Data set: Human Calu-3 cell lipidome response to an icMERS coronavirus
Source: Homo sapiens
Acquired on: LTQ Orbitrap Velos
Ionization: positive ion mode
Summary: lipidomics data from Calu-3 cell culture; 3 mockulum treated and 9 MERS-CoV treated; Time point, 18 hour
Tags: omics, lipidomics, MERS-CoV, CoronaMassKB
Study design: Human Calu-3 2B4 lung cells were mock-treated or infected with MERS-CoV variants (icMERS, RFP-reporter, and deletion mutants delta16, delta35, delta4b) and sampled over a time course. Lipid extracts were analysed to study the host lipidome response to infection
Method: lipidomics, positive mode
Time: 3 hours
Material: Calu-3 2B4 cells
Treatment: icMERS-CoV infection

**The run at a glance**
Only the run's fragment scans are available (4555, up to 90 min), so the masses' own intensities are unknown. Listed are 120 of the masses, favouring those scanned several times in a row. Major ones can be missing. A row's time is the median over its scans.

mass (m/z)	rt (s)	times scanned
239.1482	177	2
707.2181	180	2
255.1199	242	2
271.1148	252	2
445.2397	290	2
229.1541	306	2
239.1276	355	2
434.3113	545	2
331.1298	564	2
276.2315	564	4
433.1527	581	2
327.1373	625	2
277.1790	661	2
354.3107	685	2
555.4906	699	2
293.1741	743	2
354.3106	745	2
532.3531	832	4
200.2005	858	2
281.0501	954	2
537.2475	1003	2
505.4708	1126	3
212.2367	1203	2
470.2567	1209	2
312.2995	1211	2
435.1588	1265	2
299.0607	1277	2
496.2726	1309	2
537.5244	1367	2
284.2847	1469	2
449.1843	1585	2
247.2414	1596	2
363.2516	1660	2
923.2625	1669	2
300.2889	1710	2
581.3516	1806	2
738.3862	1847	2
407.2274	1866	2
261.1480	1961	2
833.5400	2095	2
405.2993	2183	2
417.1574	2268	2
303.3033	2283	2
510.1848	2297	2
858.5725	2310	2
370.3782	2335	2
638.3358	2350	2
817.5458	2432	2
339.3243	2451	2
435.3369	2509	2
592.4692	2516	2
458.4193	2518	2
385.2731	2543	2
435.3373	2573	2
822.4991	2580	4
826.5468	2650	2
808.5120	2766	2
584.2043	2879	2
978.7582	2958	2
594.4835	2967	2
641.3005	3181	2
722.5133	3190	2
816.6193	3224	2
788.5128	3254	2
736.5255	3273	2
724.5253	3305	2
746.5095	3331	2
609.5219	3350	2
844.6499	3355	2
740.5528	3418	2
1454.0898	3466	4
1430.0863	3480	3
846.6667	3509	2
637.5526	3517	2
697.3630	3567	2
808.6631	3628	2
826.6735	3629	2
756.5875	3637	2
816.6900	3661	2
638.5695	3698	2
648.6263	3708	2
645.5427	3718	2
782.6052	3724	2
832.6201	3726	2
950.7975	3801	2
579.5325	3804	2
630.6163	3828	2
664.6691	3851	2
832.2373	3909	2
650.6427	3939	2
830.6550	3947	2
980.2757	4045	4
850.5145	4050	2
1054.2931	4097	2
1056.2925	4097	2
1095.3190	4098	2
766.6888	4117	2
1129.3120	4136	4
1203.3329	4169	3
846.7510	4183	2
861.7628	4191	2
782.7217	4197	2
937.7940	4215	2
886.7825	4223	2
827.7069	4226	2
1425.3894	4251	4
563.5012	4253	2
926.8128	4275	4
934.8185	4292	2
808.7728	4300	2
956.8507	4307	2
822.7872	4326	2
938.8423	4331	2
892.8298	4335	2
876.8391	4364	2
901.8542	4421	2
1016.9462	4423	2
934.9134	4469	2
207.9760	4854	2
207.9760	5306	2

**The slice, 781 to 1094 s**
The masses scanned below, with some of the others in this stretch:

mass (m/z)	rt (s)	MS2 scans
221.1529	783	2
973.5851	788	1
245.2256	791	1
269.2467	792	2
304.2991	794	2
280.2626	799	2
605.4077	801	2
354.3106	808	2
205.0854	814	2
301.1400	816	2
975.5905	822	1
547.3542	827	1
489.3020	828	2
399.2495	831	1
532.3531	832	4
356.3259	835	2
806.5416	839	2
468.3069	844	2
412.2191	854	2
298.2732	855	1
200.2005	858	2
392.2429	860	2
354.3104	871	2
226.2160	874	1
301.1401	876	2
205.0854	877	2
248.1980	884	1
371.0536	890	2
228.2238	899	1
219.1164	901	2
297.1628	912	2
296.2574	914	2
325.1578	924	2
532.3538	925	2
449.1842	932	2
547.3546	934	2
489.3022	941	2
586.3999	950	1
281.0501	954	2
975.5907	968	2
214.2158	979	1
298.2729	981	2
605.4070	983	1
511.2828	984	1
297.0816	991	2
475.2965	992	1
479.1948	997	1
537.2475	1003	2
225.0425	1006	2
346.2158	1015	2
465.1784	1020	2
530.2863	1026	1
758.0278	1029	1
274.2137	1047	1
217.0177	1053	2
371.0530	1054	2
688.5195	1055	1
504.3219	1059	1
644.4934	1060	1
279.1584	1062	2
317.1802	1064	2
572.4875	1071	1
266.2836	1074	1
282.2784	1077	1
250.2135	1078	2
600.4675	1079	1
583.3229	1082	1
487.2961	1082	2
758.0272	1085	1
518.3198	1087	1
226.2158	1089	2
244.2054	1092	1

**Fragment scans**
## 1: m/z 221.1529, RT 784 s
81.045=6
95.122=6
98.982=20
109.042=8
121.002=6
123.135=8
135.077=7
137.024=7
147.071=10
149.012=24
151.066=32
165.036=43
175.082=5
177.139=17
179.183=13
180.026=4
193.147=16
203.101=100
The ion is C14H21O2+. This scan alone may not settle the call. Some main peaks are unassigned, so the spectrum may be mixed.

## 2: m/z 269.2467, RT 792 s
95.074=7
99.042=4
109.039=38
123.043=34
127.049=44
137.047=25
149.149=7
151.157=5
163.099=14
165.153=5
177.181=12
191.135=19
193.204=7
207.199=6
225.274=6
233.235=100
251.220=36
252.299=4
The ion is C17H33O2+. This scan alone may not settle the call. Some main peaks are unassigned, so the spectrum may be mixed.

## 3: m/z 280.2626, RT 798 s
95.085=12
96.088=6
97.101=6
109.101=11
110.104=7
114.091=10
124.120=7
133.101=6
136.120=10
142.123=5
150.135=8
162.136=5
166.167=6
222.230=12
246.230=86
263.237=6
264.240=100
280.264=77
The ion is C18H34NO+. This scan alone may not settle the call. Some main peaks are unassigned, so the spectrum may be mixed.

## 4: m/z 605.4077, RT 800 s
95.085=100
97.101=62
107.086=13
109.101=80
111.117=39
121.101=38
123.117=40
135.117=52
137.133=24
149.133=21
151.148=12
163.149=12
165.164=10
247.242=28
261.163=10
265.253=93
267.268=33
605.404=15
Fragments with one fitting formula: 165.164 C12H21+, 151.148 C11H19+, 149.133 C11H17+, 137.133 C10H17+, 135.117 C10H15+, 123.117 C9H15+, 121.101 C9H13+, 111.117 C8H15+, 109.101 C8H13+, 107.086 C8H11+, 97.101 C7H13+, 95.085 C7H11+. Tentative formulas, best first: C41H53N2O2+, score 0.14. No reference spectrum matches.

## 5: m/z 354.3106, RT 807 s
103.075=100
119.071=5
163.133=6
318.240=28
Reads as siloxane background ion. This scan alone may not settle the call. Estimated probability 0.93.

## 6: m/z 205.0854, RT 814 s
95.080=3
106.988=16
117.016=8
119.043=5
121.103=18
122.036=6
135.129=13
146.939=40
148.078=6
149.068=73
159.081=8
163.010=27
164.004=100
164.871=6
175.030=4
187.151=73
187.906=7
The ion is C12H13O3+. This scan alone may not settle the call. Some main peaks are unassigned, so the spectrum may be mixed.

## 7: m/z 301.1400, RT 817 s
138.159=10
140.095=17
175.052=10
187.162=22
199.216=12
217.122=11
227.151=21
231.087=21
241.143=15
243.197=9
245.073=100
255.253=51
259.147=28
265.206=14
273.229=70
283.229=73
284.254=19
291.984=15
Tentative composition C16H22NaO4+. Some main peaks are unassigned, so the spectrum may be mixed.

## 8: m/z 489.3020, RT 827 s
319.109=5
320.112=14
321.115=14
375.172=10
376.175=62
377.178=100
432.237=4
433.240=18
Tentative composition C29H44O4P+. What was isolated is the M+2 isotope of that ion.

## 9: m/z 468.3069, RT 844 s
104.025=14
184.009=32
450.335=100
Tentative composition C22H47NO7P+. This scan alone may not settle the call. Some main peaks are unassigned, so the spectrum may be mixed.

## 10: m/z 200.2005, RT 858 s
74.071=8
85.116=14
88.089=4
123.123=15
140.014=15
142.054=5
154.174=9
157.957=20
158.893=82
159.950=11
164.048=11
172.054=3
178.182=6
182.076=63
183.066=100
Tentative composition C12H26NO+. Some main peaks are unassigned, so the spectrum may be mixed.

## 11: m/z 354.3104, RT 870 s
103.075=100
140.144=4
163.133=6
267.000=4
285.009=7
Reads as siloxane background ion. This scan alone may not settle the call. Estimated probability 0.93.

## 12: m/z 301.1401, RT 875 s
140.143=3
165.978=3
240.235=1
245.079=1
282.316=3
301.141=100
Tentative composition C16H22NaO4+.

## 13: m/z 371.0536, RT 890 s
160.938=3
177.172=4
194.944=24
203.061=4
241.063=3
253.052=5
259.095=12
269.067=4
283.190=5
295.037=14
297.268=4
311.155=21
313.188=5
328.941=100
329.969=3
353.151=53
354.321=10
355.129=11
Reads as metal adduct ion. This scan alone may not settle the call. Estimated probability 0.76.

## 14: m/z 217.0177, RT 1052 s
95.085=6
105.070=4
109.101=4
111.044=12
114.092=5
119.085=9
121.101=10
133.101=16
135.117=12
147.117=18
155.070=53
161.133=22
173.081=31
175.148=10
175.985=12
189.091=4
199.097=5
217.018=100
Fragments with one fitting formula: 111.044 C6H7O2+. Formula: undetermined. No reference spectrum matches.

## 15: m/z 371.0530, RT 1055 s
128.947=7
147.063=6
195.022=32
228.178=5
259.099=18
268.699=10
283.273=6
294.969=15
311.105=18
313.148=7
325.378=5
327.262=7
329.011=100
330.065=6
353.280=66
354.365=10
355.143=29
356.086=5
Reads as metal adduct ion. This scan alone may not settle the call. Estimated probability 0.76.

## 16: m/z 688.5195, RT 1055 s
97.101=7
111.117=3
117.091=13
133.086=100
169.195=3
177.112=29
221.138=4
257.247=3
Tentatively CCCCCCCCCCCCOCCOCCOCCOCCOCCOCCOCCOCCOCCOCCOCCO or a related isomer (C34H70O12, [M+NH4]+). Estimated probability 0.69. Likely class: Organooxygen compounds.
Fragment ions:
177.112 C8H17O4+
133.086 C6H13O3+
117.091 C6H13O2+
97.101 C7H13+

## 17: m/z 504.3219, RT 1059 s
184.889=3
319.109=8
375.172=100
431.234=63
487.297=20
Tentative composition C29H47NO4P+. Estimated probability 0.59.
Fragment ions:
487.297 C29H44O4P+
431.234 C25H36O4P+
375.172 C21H28O4P+
319.109 C17H20O4P+
Candidates for C29H43O4P [M+NH4]+, with the chance of each:
CC(C)(C)c1cc2c(c(C(C)(C)C)c1)OP(=O)(O)Oc1c(cc(C(C)(C)C)cc1C(C)(C)C)C2 (47%)
not listed (53%)

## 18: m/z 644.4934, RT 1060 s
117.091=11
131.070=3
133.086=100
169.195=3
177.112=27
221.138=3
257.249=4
Tentatively CCCCCCCCCCCCOCCOCCOCCOCCOCCOCCOCCOCCOCCOCCO or a related isomer (C32H66O11, [M+NH4]+). Estimated probability 0.69.
Fragment ions:
257.249 C16H33O2+
177.112 C8H17O4+
133.086 C6H13O3+
117.091 C6H13O2+

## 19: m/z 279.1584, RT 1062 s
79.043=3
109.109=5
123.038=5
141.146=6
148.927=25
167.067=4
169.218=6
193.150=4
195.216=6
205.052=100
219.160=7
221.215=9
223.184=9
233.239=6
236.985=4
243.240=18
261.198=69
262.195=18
Tentative composition C16H23O4+. This scan alone may not settle the call. Some main peaks are unassigned, so the spectrum may be mixed.

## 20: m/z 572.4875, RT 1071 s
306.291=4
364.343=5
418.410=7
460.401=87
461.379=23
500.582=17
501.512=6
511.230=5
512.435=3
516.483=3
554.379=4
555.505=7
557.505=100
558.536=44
Tentative composition C33H66NO6+. This scan alone may not settle the call.

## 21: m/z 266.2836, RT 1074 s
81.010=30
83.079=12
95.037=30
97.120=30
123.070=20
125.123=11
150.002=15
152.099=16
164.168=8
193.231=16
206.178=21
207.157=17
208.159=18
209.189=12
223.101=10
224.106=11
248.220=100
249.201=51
Tentative composition C18H36N+. Some main peaks are unassigned, so the spectrum may be mixed.

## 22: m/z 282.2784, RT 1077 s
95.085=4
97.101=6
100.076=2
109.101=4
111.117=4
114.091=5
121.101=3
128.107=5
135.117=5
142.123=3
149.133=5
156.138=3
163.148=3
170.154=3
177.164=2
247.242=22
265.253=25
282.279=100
A weak lead: FA 18:1 amide, C18H35NO, [M+H]+. Estimated probability 0.55.
Fragment ions:
282.279 precursor
265.253 C18H33O+
247.242 C18H31+
170.154 C10H20NO+
156.138 C9H18NO+
149.133 C11H17+
142.123 C8H16NO+
135.117 C10H15+
128.107 C7H14NO+
121.101 C9H13+
114.091 C6H12NO+
111.117 C8H15+
109.101 C8H13+
100.076 C5H10NO+
97.101 C7H13+
95.085 C7H11+

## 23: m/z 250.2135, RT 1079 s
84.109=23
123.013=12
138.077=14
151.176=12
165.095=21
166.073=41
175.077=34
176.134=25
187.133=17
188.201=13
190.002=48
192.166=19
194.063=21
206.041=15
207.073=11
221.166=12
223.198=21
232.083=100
Formula: undetermined. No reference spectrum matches.

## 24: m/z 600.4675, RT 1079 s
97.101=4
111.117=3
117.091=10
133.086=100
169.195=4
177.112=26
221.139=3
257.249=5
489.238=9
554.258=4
Likely Polidocanol, CCCCCCCCCCCCOCCOCCOCCOCCOCCOCCOCCOCCOCCO or a close isomer (C30H62O10, [M+NH4]+). Estimated probability 0.88. Likely class: Organooxygen compounds.
Fragment ions:
257.249 C16H33O2+
177.112 C8H17O4+
169.195 C12H25+
133.086 C6H13O3+
117.091 C6H13O2+

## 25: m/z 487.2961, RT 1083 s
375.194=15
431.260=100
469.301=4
The ion is C29H44O4P+. This scan alone may not settle the call. Some main peaks are unassigned, so the spectrum may be mixed.

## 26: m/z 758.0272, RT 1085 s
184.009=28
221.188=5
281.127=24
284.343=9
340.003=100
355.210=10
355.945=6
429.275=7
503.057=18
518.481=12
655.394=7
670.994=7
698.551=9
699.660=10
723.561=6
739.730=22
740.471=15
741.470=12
Reads as siloxane background ion. This scan alone may not settle the call. Estimated probability 0.93.

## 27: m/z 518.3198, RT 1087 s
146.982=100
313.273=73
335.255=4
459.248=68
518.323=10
A weak lead: LPC 16:0, C24H50NO7P, [M+Na]+. Estimated probability 0.64.
Fragment ions:
518.323 precursor
459.248 C21H41NaO7P+
313.273 C19H37O3+
146.982 C2H5NaO4P+

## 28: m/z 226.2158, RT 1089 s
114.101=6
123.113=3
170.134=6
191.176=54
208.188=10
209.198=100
The ion is C14H28NO+. This scan alone may not settle the call. Some main peaks are unassigned, so the spectrum may be mixed.

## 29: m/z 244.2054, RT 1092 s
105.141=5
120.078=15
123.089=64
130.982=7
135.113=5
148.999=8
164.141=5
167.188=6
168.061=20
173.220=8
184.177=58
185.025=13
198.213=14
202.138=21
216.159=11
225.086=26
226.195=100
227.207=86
Neutral losses: H2O to 226.195. Formula: undetermined. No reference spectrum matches.

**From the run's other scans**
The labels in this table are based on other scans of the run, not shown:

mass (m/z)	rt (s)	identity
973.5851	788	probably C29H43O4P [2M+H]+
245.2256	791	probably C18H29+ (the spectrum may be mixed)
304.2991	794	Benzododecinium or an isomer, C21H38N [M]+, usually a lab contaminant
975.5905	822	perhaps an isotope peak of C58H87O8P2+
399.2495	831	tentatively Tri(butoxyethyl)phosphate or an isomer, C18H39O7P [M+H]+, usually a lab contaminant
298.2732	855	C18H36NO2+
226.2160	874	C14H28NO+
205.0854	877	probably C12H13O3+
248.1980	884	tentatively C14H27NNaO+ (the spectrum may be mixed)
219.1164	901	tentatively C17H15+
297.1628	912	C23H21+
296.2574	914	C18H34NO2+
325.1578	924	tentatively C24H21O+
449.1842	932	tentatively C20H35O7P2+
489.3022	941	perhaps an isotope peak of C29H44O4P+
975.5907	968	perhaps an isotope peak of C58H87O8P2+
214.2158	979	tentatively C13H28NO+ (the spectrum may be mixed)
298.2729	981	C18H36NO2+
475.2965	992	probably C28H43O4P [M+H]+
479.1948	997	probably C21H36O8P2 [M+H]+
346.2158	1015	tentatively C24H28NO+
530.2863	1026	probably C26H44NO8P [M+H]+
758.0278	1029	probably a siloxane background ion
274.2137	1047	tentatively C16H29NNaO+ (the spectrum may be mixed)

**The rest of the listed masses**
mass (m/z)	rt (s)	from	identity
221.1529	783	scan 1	probably C14H21O2+ (the spectrum may be mixed)
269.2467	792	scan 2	probably C17H33O2+ (the spectrum may be mixed)
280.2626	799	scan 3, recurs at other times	probably C18H34NO+ (the spectrum may be mixed) (perhaps background, or a peak's tail)
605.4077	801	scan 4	unknown
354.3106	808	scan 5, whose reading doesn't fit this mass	unknown
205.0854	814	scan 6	probably C12H13O3+ (the spectrum may be mixed)
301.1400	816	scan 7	tentatively C16H22NaO4+ (the spectrum may be mixed)
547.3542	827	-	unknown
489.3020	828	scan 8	perhaps an isotope peak of C29H44O4P+
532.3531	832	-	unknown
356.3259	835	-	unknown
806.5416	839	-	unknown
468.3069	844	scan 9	tentatively C22H47NO7P+ (the spectrum may be mixed)
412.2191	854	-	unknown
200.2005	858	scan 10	tentatively C12H26NO+ (the spectrum may be mixed)
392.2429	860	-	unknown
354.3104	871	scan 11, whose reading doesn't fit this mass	unknown
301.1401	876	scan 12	tentatively C16H22NaO4+
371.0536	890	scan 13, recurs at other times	probably a metal adduct ion (perhaps background, or a peak's tail)
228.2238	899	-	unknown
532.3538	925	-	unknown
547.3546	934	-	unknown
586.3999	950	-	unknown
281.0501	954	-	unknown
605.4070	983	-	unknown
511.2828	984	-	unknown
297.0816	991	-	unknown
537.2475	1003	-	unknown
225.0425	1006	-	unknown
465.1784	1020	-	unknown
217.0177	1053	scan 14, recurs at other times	unknown (perhaps background, or a peak's tail)
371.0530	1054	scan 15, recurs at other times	probably a metal adduct ion (perhaps background, or a peak's tail)
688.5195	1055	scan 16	tentatively CCCCCCCCCCCCOCCOCCOCCOCCOCCOCCOCCOCCOCCOCCOCCO or an isomer, C34H70O12 [M+NH4]+, usually a lab contaminant
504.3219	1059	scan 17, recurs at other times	tentatively C29H47NO4P+ (perhaps background, or a peak's tail)
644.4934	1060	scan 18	tentatively CCCCCCCCCCCCOCCOCCOCCOCCOCCOCCOCCOCCOCCOCCO or an isomer, C32H66O11 [M+NH4]+, usually a lab contaminant
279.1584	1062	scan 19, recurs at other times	tentatively C16H23O4+ (the spectrum may be mixed) (perhaps background, or a peak's tail)
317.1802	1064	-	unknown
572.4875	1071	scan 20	tentatively C33H66NO6+
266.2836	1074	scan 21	tentatively C18H36N+ (the spectrum may be mixed)
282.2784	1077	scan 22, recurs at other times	tentatively FA 18:1 amide, C18H35NO [M+H]+, usually a lab contaminant (perhaps background, or a peak's tail)
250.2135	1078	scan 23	unknown
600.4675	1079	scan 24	likely Polidocanol or an isomer, C30H62O10 [M+NH4]+, usually a lab contaminant
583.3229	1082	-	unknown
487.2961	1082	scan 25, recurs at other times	probably C29H44O4P+ (the spectrum may be mixed) (perhaps background, or a peak's tail)
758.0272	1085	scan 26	probably a siloxane background ion
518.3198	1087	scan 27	tentatively LPC 16:0, C24H50NO7P [M+Na]+
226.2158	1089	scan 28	probably C14H28NO+ (the spectrum may be mixed)
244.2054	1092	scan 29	unknown